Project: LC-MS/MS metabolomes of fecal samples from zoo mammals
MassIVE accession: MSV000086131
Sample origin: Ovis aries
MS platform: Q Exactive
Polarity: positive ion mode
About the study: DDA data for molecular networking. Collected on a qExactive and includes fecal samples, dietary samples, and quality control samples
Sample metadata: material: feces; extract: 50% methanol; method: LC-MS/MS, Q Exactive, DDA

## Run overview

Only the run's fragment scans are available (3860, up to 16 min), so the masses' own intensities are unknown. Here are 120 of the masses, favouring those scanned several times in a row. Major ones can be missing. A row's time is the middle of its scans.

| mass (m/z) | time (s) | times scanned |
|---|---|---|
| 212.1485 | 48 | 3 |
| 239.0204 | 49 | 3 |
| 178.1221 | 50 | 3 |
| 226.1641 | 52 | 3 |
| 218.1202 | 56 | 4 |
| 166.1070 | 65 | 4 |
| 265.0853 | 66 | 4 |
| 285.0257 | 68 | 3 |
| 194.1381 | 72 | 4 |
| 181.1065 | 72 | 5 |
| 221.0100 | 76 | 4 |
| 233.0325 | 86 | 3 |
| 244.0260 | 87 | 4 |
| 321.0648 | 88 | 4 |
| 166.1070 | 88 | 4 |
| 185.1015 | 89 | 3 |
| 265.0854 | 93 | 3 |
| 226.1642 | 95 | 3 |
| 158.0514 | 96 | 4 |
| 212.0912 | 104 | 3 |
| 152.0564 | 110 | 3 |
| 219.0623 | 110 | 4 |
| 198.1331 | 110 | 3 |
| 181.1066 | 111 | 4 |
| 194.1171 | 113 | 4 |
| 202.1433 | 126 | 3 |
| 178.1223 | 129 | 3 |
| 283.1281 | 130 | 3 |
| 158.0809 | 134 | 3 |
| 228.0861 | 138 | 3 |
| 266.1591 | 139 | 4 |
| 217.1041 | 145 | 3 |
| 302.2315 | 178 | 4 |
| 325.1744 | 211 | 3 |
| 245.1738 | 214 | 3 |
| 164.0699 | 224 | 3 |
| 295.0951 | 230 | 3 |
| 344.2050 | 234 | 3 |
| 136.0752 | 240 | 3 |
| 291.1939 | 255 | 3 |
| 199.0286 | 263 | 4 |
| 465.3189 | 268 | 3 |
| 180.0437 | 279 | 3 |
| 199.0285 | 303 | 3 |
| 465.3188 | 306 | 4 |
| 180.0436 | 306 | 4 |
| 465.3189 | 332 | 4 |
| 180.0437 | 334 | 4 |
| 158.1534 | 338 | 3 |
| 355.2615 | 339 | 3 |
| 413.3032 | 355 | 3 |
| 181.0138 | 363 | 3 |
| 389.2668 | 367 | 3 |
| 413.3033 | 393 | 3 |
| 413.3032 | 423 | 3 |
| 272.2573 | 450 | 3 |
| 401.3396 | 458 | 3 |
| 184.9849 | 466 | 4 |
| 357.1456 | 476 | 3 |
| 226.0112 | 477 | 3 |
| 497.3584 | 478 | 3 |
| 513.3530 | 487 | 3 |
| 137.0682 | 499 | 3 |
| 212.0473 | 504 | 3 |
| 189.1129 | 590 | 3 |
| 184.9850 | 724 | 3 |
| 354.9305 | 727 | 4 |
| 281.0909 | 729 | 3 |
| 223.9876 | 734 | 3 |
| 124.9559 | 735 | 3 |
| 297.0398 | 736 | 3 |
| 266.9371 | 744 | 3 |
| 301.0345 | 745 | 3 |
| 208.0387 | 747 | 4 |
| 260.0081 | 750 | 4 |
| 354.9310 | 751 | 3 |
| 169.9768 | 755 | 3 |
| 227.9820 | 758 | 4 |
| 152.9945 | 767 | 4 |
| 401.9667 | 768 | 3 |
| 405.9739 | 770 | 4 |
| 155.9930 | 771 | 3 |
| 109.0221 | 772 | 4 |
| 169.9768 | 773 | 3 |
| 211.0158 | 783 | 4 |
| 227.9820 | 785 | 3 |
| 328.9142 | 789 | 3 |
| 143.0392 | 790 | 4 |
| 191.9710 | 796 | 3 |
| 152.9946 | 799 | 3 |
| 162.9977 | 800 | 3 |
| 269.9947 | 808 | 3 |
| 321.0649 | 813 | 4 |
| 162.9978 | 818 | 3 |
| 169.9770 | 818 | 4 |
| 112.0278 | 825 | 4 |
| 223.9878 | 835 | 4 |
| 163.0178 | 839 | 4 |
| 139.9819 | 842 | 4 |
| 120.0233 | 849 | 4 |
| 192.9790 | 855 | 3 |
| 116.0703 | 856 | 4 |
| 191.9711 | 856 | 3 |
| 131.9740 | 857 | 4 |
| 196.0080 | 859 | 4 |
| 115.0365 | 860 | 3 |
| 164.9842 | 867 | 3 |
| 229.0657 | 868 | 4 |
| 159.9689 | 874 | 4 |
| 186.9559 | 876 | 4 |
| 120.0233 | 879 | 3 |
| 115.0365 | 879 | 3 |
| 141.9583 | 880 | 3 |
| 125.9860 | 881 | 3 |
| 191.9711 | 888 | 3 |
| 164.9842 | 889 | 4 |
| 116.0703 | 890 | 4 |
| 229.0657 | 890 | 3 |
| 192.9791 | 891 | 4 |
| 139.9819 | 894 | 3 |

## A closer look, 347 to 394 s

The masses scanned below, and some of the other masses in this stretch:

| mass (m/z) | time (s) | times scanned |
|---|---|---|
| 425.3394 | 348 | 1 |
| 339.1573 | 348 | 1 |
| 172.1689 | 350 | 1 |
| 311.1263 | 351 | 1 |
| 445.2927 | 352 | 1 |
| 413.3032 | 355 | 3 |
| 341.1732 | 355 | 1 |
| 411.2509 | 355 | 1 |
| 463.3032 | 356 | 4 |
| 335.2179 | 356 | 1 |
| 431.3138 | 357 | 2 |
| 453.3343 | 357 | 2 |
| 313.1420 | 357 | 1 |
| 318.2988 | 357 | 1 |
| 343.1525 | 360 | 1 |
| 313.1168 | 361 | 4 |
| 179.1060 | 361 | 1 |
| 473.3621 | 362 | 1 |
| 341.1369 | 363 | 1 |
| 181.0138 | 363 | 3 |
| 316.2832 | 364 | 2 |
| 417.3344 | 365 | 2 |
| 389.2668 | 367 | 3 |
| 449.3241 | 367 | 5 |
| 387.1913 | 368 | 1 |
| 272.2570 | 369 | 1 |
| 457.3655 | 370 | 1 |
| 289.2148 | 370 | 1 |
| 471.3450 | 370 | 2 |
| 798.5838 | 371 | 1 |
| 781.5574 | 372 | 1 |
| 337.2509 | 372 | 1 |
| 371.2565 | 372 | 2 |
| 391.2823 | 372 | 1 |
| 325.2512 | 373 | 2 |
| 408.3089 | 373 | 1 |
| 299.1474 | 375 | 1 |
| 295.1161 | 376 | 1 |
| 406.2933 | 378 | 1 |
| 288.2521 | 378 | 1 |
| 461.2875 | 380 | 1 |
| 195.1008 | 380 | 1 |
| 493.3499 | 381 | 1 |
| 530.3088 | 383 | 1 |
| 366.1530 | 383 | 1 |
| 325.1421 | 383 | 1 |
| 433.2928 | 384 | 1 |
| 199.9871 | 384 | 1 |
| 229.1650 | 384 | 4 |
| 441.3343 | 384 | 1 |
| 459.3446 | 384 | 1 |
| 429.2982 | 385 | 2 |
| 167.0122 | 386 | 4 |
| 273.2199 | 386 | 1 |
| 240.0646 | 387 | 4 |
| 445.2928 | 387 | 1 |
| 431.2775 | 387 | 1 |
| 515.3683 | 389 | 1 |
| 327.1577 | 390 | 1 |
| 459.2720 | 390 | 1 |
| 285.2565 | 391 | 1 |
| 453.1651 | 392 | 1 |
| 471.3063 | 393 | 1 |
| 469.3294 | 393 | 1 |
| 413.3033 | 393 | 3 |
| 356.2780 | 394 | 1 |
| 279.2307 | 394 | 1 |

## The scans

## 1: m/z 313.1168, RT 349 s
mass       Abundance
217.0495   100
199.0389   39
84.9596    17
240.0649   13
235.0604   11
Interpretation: C17H17N2O4+ fits the precursor's mass; [M+H]+ of C17H16N2O4. Structure not assigned.
Peaks:
  m/z 199.0389 C12H7O3+
  m/z 217.0495 C12H9O4+ loss of C5H8N2
  m/z 240.0649 C14H10NO3+ loss of C3H7NO

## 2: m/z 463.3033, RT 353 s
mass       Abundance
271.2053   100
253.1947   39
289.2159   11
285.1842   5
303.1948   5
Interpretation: Ion formula C27H43O6+; adduct and structure open. (p = 0.99).
Peaks:
  m/z 253.1947 C19H25+
  m/z 271.2053 C19H27O+
  m/z 285.1842 C19H25O2+
  m/z 289.2159 C19H29O2+
  m/z 303.1948 C19H27O3+

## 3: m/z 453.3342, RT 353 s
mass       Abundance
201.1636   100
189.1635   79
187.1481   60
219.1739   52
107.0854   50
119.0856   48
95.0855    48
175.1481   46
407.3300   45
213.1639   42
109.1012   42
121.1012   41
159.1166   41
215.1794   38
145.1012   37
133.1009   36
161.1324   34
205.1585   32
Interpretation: Ion formula C30H45O3+; adduct and structure open. (p = 1.00). Likely class: Prenol lipids.
Peaks:
  m/z 95.0855 C7H11+
  m/z 107.0854 C8H11+
  m/z 109.1012 C8H13+
  m/z 119.0856 C9H11+
  m/z 121.1012 C9H13+
  m/z 133.1009 C10H13+
  m/z 145.1012 C11H13+
  m/z 159.1166 C12H15+
  m/z 161.1324 C12H17+
  m/z 175.1481 C13H19+
  m/z 187.1481 C14H19+
  m/z 189.1635 C14H21+
  m/z 201.1636 C15H21+
  m/z 205.1585 C14H21O+
  m/z 213.1639 C16H21+
  m/z 215.1794 C16H23+
  m/z 219.1739 C15H23O+
  m/z 407.3300 C29H43O+ loss of CH2O2

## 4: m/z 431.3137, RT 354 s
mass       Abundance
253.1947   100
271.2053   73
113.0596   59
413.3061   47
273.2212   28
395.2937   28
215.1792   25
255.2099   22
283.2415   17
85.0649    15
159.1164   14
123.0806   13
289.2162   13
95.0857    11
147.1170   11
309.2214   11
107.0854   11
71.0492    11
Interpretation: Ion formula C27H43O4+; adduct and structure open. (p = 1.00).
Peaks:
  m/z 71.0492 C4H7O+
  m/z 85.0649 C5H9O+
  m/z 95.0857 C7H11+
  m/z 107.0854 C8H11+
  m/z 113.0596 C6H9O2+
  m/z 123.0806 C8H11O+
  m/z 147.1170 C11H15+
  m/z 159.1164 C12H15+
  m/z 215.1792 C16H23+
  m/z 253.1947 C19H25+
  m/z 255.2099 C19H27+
  m/z 271.2053 C19H27O+
  m/z 273.2212 C19H29O+
  m/z 283.2415 C21H31+
  m/z 289.2162 C19H29O2+
  m/z 395.2937 C27H39O2+ loss of 2 H2O
  m/z 413.3061 C27H41O3+ loss of H2O

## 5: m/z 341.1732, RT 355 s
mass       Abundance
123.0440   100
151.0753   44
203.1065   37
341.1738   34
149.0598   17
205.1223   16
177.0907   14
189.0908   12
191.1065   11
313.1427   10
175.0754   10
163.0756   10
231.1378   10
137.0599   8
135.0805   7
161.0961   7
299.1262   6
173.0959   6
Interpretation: Ion formula C21H25O4+; adduct and structure open. (p = 1.00).
Peaks:
  m/z 123.0440 C7H7O2+
  m/z 135.0805 C9H11O+
  m/z 137.0599 C8H9O2+
  m/z 149.0598 C9H9O2+
  m/z 151.0753 C9H11O2+
  m/z 161.0961 C11H13O+
  m/z 163.0756 C10H11O2+
  m/z 173.0959 C12H13O+
  m/z 175.0754 C11H11O2+
  m/z 177.0907 C11H13O2+
  m/z 189.0908 C12H13O2+
  m/z 191.1065 C12H15O2+
  m/z 203.1065 C13H15O2+
  m/z 205.1223 C13H17O2+
  m/z 231.1378 C15H19O2+
  m/z 313.1427 C19H21O4+ loss of C2H4
  m/z 341.1738 C21H25O4+ precursor

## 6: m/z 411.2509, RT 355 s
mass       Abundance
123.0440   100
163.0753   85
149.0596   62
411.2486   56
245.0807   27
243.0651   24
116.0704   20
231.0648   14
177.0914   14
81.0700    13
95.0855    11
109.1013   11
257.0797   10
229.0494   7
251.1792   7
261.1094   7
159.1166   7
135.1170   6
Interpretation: Low-mass fragments fit 159.1166 C12H15+, 135.1170 C10H15+, 123.0440 C7H7O2+, 116.0704 C5H10NO2+, 109.1013 C8H13+, 95.0855 C7H11+, 81.0700 C6H9+. No confident formula. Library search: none.

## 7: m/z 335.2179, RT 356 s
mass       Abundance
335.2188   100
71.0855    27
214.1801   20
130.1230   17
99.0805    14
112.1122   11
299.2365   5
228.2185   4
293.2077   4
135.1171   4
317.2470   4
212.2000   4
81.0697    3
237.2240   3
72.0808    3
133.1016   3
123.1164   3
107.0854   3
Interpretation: Ion formula C18H32NaO4+; adduct and structure open. This ion alone may not settle the call.

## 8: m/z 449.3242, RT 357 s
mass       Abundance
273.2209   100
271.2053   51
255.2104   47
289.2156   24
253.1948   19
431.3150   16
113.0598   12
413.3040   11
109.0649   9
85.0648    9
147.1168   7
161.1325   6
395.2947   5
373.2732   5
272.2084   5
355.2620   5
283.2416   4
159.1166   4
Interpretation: Ion formula C27H45O5+; adduct and structure open. (p = 0.99).
Peaks:
  m/z 85.0648 C5H9O+
  m/z 109.0649 C7H9O+
  m/z 113.0598 C6H9O2+
  m/z 147.1168 C11H15+
  m/z 159.1166 C12H15+
  m/z 161.1325 C12H17+
  m/z 255.2104 C19H27+
  m/z 271.2053 C19H27O+
  m/z 273.2209 C19H29O+
  m/z 283.2416 C21H31+
  m/z 289.2156 C19H29O2+
  m/z 355.2620 C24H35O2+
  m/z 373.2732 C24H37O3+ loss of C3H8O2
  m/z 395.2947 C27H39O2+ loss of 3 H2O
  m/z 413.3040 C27H41O3+ loss of 2 H2O
  m/z 431.3150 C27H43O4+ loss of H2O

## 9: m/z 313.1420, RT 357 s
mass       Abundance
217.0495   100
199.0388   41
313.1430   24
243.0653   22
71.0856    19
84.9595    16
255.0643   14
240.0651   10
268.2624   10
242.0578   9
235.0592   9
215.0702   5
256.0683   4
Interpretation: Ion formula C19H21O4+; adduct and structure open. (p = 0.93).
Peaks:
  m/z 71.0856 C5H11+
  m/z 199.0388 C12H7O3+
  m/z 215.0702 C13H11O3+ loss of C6H10O
  m/z 217.0495 C12H9O4+ loss of C7H12
  m/z 243.0653 C14H11O4+ loss of C5H10
  m/z 255.0643 C15H11O4+ loss of C4H10
  m/z 313.1430 C19H21O4+ precursor

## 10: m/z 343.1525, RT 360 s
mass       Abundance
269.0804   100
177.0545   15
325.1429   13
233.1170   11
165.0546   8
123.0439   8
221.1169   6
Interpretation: Ion formula C20H23O5+; adduct and structure open. (p = 1.00).
Peaks:
  m/z 123.0439 C7H7O2+
  m/z 165.0546 C9H9O3+
  m/z 177.0545 C10H9O3+
  m/z 221.1169 C13H17O3+
  m/z 233.1170 C14H17O3+
  m/z 269.0804 C16H13O4+ loss of C4H10O
  m/z 325.1429 C20H21O4+ loss of H2O

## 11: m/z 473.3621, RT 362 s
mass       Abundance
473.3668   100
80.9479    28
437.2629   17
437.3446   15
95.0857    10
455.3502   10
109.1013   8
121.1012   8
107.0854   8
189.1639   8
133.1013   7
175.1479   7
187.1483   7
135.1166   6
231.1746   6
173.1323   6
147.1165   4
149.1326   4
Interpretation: Low-mass fragments fit 173.1323 C13H17+, 149.1326 C11H17+, 147.1165 C11H15+, 135.1166 C10H15+, 133.1013 C10H13+, 121.1012 C9H13+, 109.1013 C8H13+, 107.0854 C8H11+, 95.0857 C7H11+. No confident formula. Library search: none.

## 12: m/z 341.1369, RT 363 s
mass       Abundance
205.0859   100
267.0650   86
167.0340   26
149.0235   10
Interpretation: Ion formula C20H21O5+; adduct and structure open. (p = 1.00).
Peaks:
  m/z 149.0235 C8H5O3+
  m/z 167.0340 C8H7O4+
  m/z 205.0859 C12H13O3+
  m/z 267.0650 C16H11O4+ loss of C4H10O

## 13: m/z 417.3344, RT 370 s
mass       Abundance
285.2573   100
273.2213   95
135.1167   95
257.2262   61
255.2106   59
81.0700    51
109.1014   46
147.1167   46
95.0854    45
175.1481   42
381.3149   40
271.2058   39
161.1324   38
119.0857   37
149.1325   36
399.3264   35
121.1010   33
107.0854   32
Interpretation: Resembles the [M+H-H2O]+ spectrum of 24(S)-hydroxycholesterol (CC(C)C(O)CCC(C)C1CCC2C3CC=C4CC(O)CCC4(C)C3CCC12C, m/z 385.3465); the precursor differs by +O2. Ion formula C27H45O3+. The scaffold is a hypothesis.
Peaks:
  m/z 81.0700 C6H9+
  m/z 95.0854 C7H11+
  m/z 107.0854 C8H11+
  m/z 109.1014 C8H13+
  m/z 119.0857 C9H11+
  m/z 121.1010 C9H13+
  m/z 135.1167 C10H15+
  m/z 147.1167 C11H15+
  m/z 149.1325 C11H17+
  m/z 161.1324 C12H17+
  m/z 175.1481 C13H19+
  m/z 255.2106 C19H27+
  m/z 257.2262 C19H29+
  m/z 285.2573 C21H33+
  m/z 399.3264 C27H43O2+ loss of H2O

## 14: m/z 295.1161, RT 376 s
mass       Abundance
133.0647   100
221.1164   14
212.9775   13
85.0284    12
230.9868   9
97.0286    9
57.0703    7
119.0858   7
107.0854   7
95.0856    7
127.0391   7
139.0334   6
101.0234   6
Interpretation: Ion formula C15H19O6+; adduct and structure open. (p = 0.99).
Peaks:
  m/z 57.0703 C4H9+
  m/z 85.0284 C4H5O2+
  m/z 95.0856 C7H11+
  m/z 97.0286 C5H5O2+
  m/z 101.0234 C4H5O3+
  m/z 107.0854 C8H11+
  m/z 119.0858 C9H11+
  m/z 127.0391 C6H7O3+
  m/z 133.0647 C9H9O+
  m/z 221.1164 C13H17O3+ loss of C2H2O3

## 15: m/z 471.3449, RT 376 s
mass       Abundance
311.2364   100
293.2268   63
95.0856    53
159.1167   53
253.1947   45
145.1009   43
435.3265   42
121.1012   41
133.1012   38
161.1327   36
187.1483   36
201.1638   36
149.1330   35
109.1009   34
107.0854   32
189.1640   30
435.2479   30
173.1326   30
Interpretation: Ion formula C30H47O4+; adduct and structure open. (p = 1.00).
Peaks:
  m/z 95.0856 C7H11+
  m/z 107.0854 C8H11+
  m/z 109.1009 C8H13+
  m/z 121.1012 C9H13+
  m/z 133.1012 C10H13+
  m/z 145.1009 C11H13+
  m/z 149.1330 C11H17+
  m/z 159.1167 C12H15+
  m/z 161.1327 C12H17+
  m/z 173.1326 C13H17+
  m/z 187.1483 C14H19+
  m/z 189.1640 C14H21+
  m/z 201.1638 C15H21+
  m/z 253.1947 C19H25+
  m/z 293.2268 C22H29+
  m/z 311.2364 C22H31O+
  m/z 435.3265 C30H43O2+ loss of 2 H2O

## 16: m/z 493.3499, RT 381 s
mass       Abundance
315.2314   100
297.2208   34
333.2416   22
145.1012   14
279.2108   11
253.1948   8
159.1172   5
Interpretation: Likely formula C29H48O6 ([M+H]+, ion C29H49O6+). (p = 0.75).
Peaks:
  m/z 145.1012 C11H13+
  m/z 159.1172 C12H15+
  m/z 253.1948 C19H25+
  m/z 315.2314 C21H31O2+
  m/z 333.2416 C21H33O3+

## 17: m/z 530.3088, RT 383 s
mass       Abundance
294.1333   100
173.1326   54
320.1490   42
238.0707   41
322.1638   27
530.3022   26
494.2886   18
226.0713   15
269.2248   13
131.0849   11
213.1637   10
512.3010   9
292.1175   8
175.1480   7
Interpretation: Best ion formula, uncertain: C30H44NO7+. (p = 0.72).
Possible structures for C30H40O7 [M+NH4]+ (probability):
  15% 27-O-acetyl-withaferin A, CC(=O)OCC1=C(C)CC(C(C)C2CCC3C4CC5OC56C(O)C=CC(=O)C6(C)C4CCC23C)OC1=O
  3% Kihadalactone A, CC(=O)OC1CC2C(C)(C)OC(=O)CC(OC(C)=O)C2(C)C2CCC3(C)C(=CCC3c3ccoc3)C12C
  82% not listed
Peaks:
  m/z 131.0849 C10H11+
  m/z 173.1326 C13H17+
  m/z 175.1480 C13H19+
  m/z 213.1637 C16H21+
  m/z 226.0713 C10H12NO5+
  m/z 238.0707 C11H12NO5+
  m/z 292.1175 C15H18NO5+
  m/z 294.1333 C15H20NO5+
  m/z 320.1490 C17H22NO5+
  m/z 322.1638 C17H24NO5+
  m/z 494.2886 C30H40NO5+ loss of 2 H2O
  m/z 512.3010 C30H42NO6+ loss of H2O

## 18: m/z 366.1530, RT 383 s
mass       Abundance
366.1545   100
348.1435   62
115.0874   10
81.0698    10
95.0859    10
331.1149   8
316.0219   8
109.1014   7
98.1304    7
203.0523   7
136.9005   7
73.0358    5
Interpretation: Neutral losses: H2O to 348.1435. Tentative formulas, best first: C18H24NO7+, score 0.94. Top candidate: [M+H]+ of C18H23NO7. Assuming C18H24NO7+: peaks explained: 348.1435 C18H22NO6+, 109.1014 C8H13+, 95.0859 C7H11+, 81.0698 C6H9+. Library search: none.

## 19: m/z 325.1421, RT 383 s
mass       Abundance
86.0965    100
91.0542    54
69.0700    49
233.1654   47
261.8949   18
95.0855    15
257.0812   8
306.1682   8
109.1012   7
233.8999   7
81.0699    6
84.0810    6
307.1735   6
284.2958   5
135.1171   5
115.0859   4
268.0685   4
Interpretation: Low-mass fragments fit 109.1012 C8H13+, 95.0855 C7H11+, 91.0542 C7H7+, 86.0965 C5H12N+, 84.0810 C5H10N+, 81.0699 C6H9+, 69.0700 C5H9+. Commonly read as 91.0542 (benzyl or tropylium), 86.0965 (leucine or isoleucine immonium), though other structures fit. No confident formula. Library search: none.

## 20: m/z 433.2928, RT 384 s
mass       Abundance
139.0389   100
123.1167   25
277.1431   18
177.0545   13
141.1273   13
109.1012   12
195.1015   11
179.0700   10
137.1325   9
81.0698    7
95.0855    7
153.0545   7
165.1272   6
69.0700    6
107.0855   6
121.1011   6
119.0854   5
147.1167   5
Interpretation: Ion formula C26H41O5+; adduct and structure open. (p = 0.92).
Peaks:
  m/z 69.0700 C5H9+
  m/z 81.0698 C6H9+
  m/z 95.0855 C7H11+
  m/z 107.0855 C8H11+
  m/z 109.1012 C8H13+
  m/z 119.0854 C9H11+
  m/z 121.1011 C9H13+
  m/z 123.1167 C9H15+
  m/z 137.1325 C10H17+
  m/z 139.0389 C7H7O3+
  m/z 141.1273 C9H17O+
  m/z 147.1167 C11H15+
  m/z 153.0545 C8H9O3+
  m/z 165.1272 C11H17O+
  m/z 177.0545 C10H9O3+
  m/z 179.0700 C10H11O3+
  m/z 195.1015 C11H15O3+
  m/z 277.1431 C16H21O4+

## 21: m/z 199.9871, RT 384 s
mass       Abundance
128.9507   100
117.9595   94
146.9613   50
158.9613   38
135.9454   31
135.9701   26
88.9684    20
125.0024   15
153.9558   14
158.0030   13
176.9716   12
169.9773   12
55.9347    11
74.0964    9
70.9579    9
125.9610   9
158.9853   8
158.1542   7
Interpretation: Likely inorganic or metal-containing ion. (p = 0.80)

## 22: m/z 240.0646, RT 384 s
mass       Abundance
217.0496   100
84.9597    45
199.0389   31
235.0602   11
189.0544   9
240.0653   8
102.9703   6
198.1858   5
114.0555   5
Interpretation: Probably not a sample metabolite as such: calcium adduct ion, CaC8H14N3O3+. (p = 0.84)

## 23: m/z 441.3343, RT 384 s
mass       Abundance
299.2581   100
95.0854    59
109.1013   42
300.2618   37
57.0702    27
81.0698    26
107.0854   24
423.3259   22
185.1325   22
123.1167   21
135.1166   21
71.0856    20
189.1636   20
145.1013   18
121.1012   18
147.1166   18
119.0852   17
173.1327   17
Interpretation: Ion formula C29H45O3+; adduct and structure open. (p = 0.96).
Peaks:
  m/z 57.0702 C4H9+
  m/z 71.0856 C5H11+
  m/z 81.0698 C6H9+
  m/z 95.0854 C7H11+
  m/z 107.0854 C8H11+
  m/z 109.1013 C8H13+
  m/z 119.0852 C9H11+
  m/z 121.1012 C9H13+
  m/z 123.1167 C9H15+
  m/z 135.1166 C10H15+
  m/z 145.1013 C11H13+
  m/z 147.1166 C11H15+
  m/z 173.1327 C13H17+
  m/z 185.1325 C14H17+
  m/z 189.1636 C14H21+
  m/z 299.2581 C18H35O3+
  m/z 423.3259 C29H43O2+ loss of H2O

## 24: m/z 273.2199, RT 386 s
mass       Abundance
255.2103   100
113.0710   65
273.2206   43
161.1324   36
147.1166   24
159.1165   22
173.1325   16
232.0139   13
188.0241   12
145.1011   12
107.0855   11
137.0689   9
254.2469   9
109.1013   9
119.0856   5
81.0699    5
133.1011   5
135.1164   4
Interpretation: Ion formula C19H29O+; adduct and structure open. (p = 0.99).
Peaks:
  m/z 81.0699 C6H9+
  m/z 107.0855 C8H11+
  m/z 109.1013 C8H13+
  m/z 119.0856 C9H11+
  m/z 133.1011 C10H13+
  m/z 135.1164 C10H15+
  m/z 145.1011 C11H13+
  m/z 147.1166 C11H15+
  m/z 159.1165 C12H15+
  m/z 161.1324 C12H17+
  m/z 173.1325 C13H17+
  m/z 255.2103 C19H27+ loss of H2O
  m/z 273.2206 C19H29O+ precursor

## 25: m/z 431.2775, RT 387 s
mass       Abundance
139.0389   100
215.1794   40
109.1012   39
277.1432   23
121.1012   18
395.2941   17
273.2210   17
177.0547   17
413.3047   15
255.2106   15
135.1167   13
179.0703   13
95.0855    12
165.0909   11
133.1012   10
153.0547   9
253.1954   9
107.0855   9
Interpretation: Best ion formula, uncertain: C26H39O5+. (p = 0.80).
Peaks:
  m/z 95.0855 C7H11+
  m/z 107.0855 C8H11+
  m/z 109.1012 C8H13+
  m/z 121.1012 C9H13+
  m/z 133.1012 C10H13+
  m/z 135.1167 C10H15+
  m/z 139.0389 C7H7O3+
  m/z 153.0547 C8H9O3+
  m/z 165.0909 C10H13O2+
  m/z 177.0547 C10H9O3+
  m/z 179.0703 C10H11O3+
  m/z 215.1794 C16H23+
  m/z 253.1954 C19H25+
  m/z 255.2106 C19H27+
  m/z 273.2210 C19H29O+
  m/z 277.1432 C16H21O4+

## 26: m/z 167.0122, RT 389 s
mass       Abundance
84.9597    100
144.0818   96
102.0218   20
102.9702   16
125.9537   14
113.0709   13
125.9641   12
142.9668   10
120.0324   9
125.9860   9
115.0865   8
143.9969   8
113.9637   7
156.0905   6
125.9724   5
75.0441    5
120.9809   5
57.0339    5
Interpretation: Probably not a sample metabolite as such: calcium adduct ion, CaC5H7N2O2+. (p = 0.60)

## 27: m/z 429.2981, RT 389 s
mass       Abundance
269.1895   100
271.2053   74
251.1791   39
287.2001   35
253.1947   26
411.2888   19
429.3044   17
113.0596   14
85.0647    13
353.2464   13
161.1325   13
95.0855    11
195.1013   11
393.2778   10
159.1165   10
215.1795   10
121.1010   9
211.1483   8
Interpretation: Ion formula C27H41O4+; adduct and structure open. (p = 1.00). Likely class: Steroids and steroid derivatives.
Peaks:
  m/z 85.0647 C5H9O+
  m/z 95.0855 C7H11+
  m/z 113.0596 C6H9O2+
  m/z 121.1010 C9H13+
  m/z 159.1165 C12H15+
  m/z 161.1325 C12H17+
  m/z 195.1013 C11H15O3+
  m/z 211.1483 C16H19+
  m/z 215.1795 C16H23+
  m/z 251.1791 C19H23+
  m/z 253.1947 C19H25+
  m/z 269.1895 C19H25O+
  m/z 271.2053 C19H27O+
  m/z 287.2001 C19H27O2+
  m/z 353.2464 C24H33O2+ loss of C3H8O2
  m/z 393.2778 C27H37O2+ loss of 2 H2O
  m/z 411.2888 C27H39O3+ loss of H2O
  m/z 429.3044 C27H41O4+ precursor

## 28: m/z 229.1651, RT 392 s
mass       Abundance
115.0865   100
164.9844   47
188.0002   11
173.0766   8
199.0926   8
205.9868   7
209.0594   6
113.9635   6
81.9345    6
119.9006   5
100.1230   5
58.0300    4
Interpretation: Ion formula C10H21N4O2+; adduct and structure open. (p = 0.99).
Peaks:
  m/z 115.0865 C5H11N2O+

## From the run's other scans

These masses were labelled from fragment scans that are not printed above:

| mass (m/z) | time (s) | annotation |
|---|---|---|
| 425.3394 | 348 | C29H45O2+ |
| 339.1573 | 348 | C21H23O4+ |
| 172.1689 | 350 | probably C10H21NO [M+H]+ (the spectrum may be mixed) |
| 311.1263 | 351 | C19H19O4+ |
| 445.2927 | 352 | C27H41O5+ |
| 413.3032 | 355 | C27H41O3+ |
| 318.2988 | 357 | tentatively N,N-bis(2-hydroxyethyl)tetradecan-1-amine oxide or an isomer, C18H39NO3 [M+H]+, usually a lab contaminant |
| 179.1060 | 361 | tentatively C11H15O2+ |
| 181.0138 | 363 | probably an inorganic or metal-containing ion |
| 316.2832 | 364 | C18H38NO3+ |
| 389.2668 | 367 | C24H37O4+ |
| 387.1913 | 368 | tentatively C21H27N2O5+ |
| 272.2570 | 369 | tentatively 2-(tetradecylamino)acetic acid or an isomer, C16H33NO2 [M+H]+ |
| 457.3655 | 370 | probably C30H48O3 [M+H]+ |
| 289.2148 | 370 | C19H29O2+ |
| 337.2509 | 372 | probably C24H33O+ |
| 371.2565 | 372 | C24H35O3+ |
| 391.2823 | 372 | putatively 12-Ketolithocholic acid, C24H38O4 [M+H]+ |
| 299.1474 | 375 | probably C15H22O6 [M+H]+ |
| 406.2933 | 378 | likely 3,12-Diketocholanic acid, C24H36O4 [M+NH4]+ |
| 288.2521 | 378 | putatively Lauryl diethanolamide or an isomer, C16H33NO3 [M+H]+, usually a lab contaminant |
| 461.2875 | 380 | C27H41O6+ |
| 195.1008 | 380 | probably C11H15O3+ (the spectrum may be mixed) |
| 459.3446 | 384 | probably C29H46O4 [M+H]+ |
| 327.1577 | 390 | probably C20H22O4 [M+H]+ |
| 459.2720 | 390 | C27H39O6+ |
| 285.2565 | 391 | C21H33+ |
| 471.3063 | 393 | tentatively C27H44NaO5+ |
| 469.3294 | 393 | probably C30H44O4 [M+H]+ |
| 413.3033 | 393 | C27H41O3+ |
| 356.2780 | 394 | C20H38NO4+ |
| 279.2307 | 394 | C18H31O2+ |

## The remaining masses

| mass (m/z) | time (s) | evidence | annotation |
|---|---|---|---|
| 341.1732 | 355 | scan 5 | C21H25O4+ |
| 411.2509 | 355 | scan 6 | not assigned |
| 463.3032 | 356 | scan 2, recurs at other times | C27H43O6+ (perhaps background, or a peak's tail) |
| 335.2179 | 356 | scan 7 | probably C18H32NaO4+ |
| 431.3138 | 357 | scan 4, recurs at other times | C27H43O4+ (perhaps background, or a peak's tail) |
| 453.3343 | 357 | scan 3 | C30H45O3+ |
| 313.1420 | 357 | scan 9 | C19H21O4+ |
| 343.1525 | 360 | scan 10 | C20H23O5+ |
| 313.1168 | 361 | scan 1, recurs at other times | probably C17H16N2O4 [M+H]+ (perhaps background, or a peak's tail) |
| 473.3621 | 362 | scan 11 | not assigned |
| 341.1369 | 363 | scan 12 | C20H21O5+ |
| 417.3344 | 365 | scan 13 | C27H45O3+ |
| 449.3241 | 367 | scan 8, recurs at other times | C27H45O5+ (perhaps background, or a peak's tail) |
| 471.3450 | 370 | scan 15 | C30H47O4+ |
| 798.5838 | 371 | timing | probably [2M+NH4]+ of the molecule that gives 391.2823 (putatively 12-Ketolithocholic acid) |
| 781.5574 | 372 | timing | probably [2M+H]+ of the molecule that gives 391.2823 (putatively 12-Ketolithocholic acid) |
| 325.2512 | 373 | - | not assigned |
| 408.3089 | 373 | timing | probably [M+NH4]+ of the molecule that gives 391.2823 (putatively 12-Ketolithocholic acid) |
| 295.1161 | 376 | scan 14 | C15H19O6+ |
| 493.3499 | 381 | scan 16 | probably C29H48O6 [M+H]+ |
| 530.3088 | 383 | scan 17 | tentatively C30H44NO7+ |
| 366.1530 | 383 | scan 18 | not assigned |
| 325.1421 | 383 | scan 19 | not assigned |
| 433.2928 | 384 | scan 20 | C26H41O5+ |
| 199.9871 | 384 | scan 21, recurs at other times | probably an inorganic or metal-containing ion (perhaps background, or a peak's tail) |
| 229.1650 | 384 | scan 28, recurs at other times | C10H21N4O2+ (perhaps background, or a peak's tail) |
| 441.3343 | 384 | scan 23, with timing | probably [M+H-H2O]+ of the molecule that gives 459.3446 (C29H46O4) |
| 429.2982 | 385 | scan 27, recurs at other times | C27H41O4+ (perhaps background, or a peak's tail) |
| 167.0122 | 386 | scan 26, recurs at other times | probably a calcium adduct ion (perhaps background, or a peak's tail) |
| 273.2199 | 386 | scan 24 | C19H29O+ |
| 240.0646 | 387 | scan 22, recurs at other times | probably a calcium adduct ion (perhaps background, or a peak's tail) |
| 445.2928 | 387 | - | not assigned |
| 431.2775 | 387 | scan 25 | tentatively C26H39O5+ |
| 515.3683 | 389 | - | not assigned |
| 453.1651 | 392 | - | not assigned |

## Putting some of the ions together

- At 372 s, 4 masses probably come from one molecule, putatively 12-Ketolithocholic acid (C24H38O4): 391.2823 [M+H]+, 408.3089 [M+NH4]+, 781.5574 [2M+H]+ and 798.5838 [2M+NH4]+.
- At 384 s, 2 masses probably come from one molecule, C29H46O4: 459.3446 [M+H]+ and 441.3343 [M+H-H2O]+.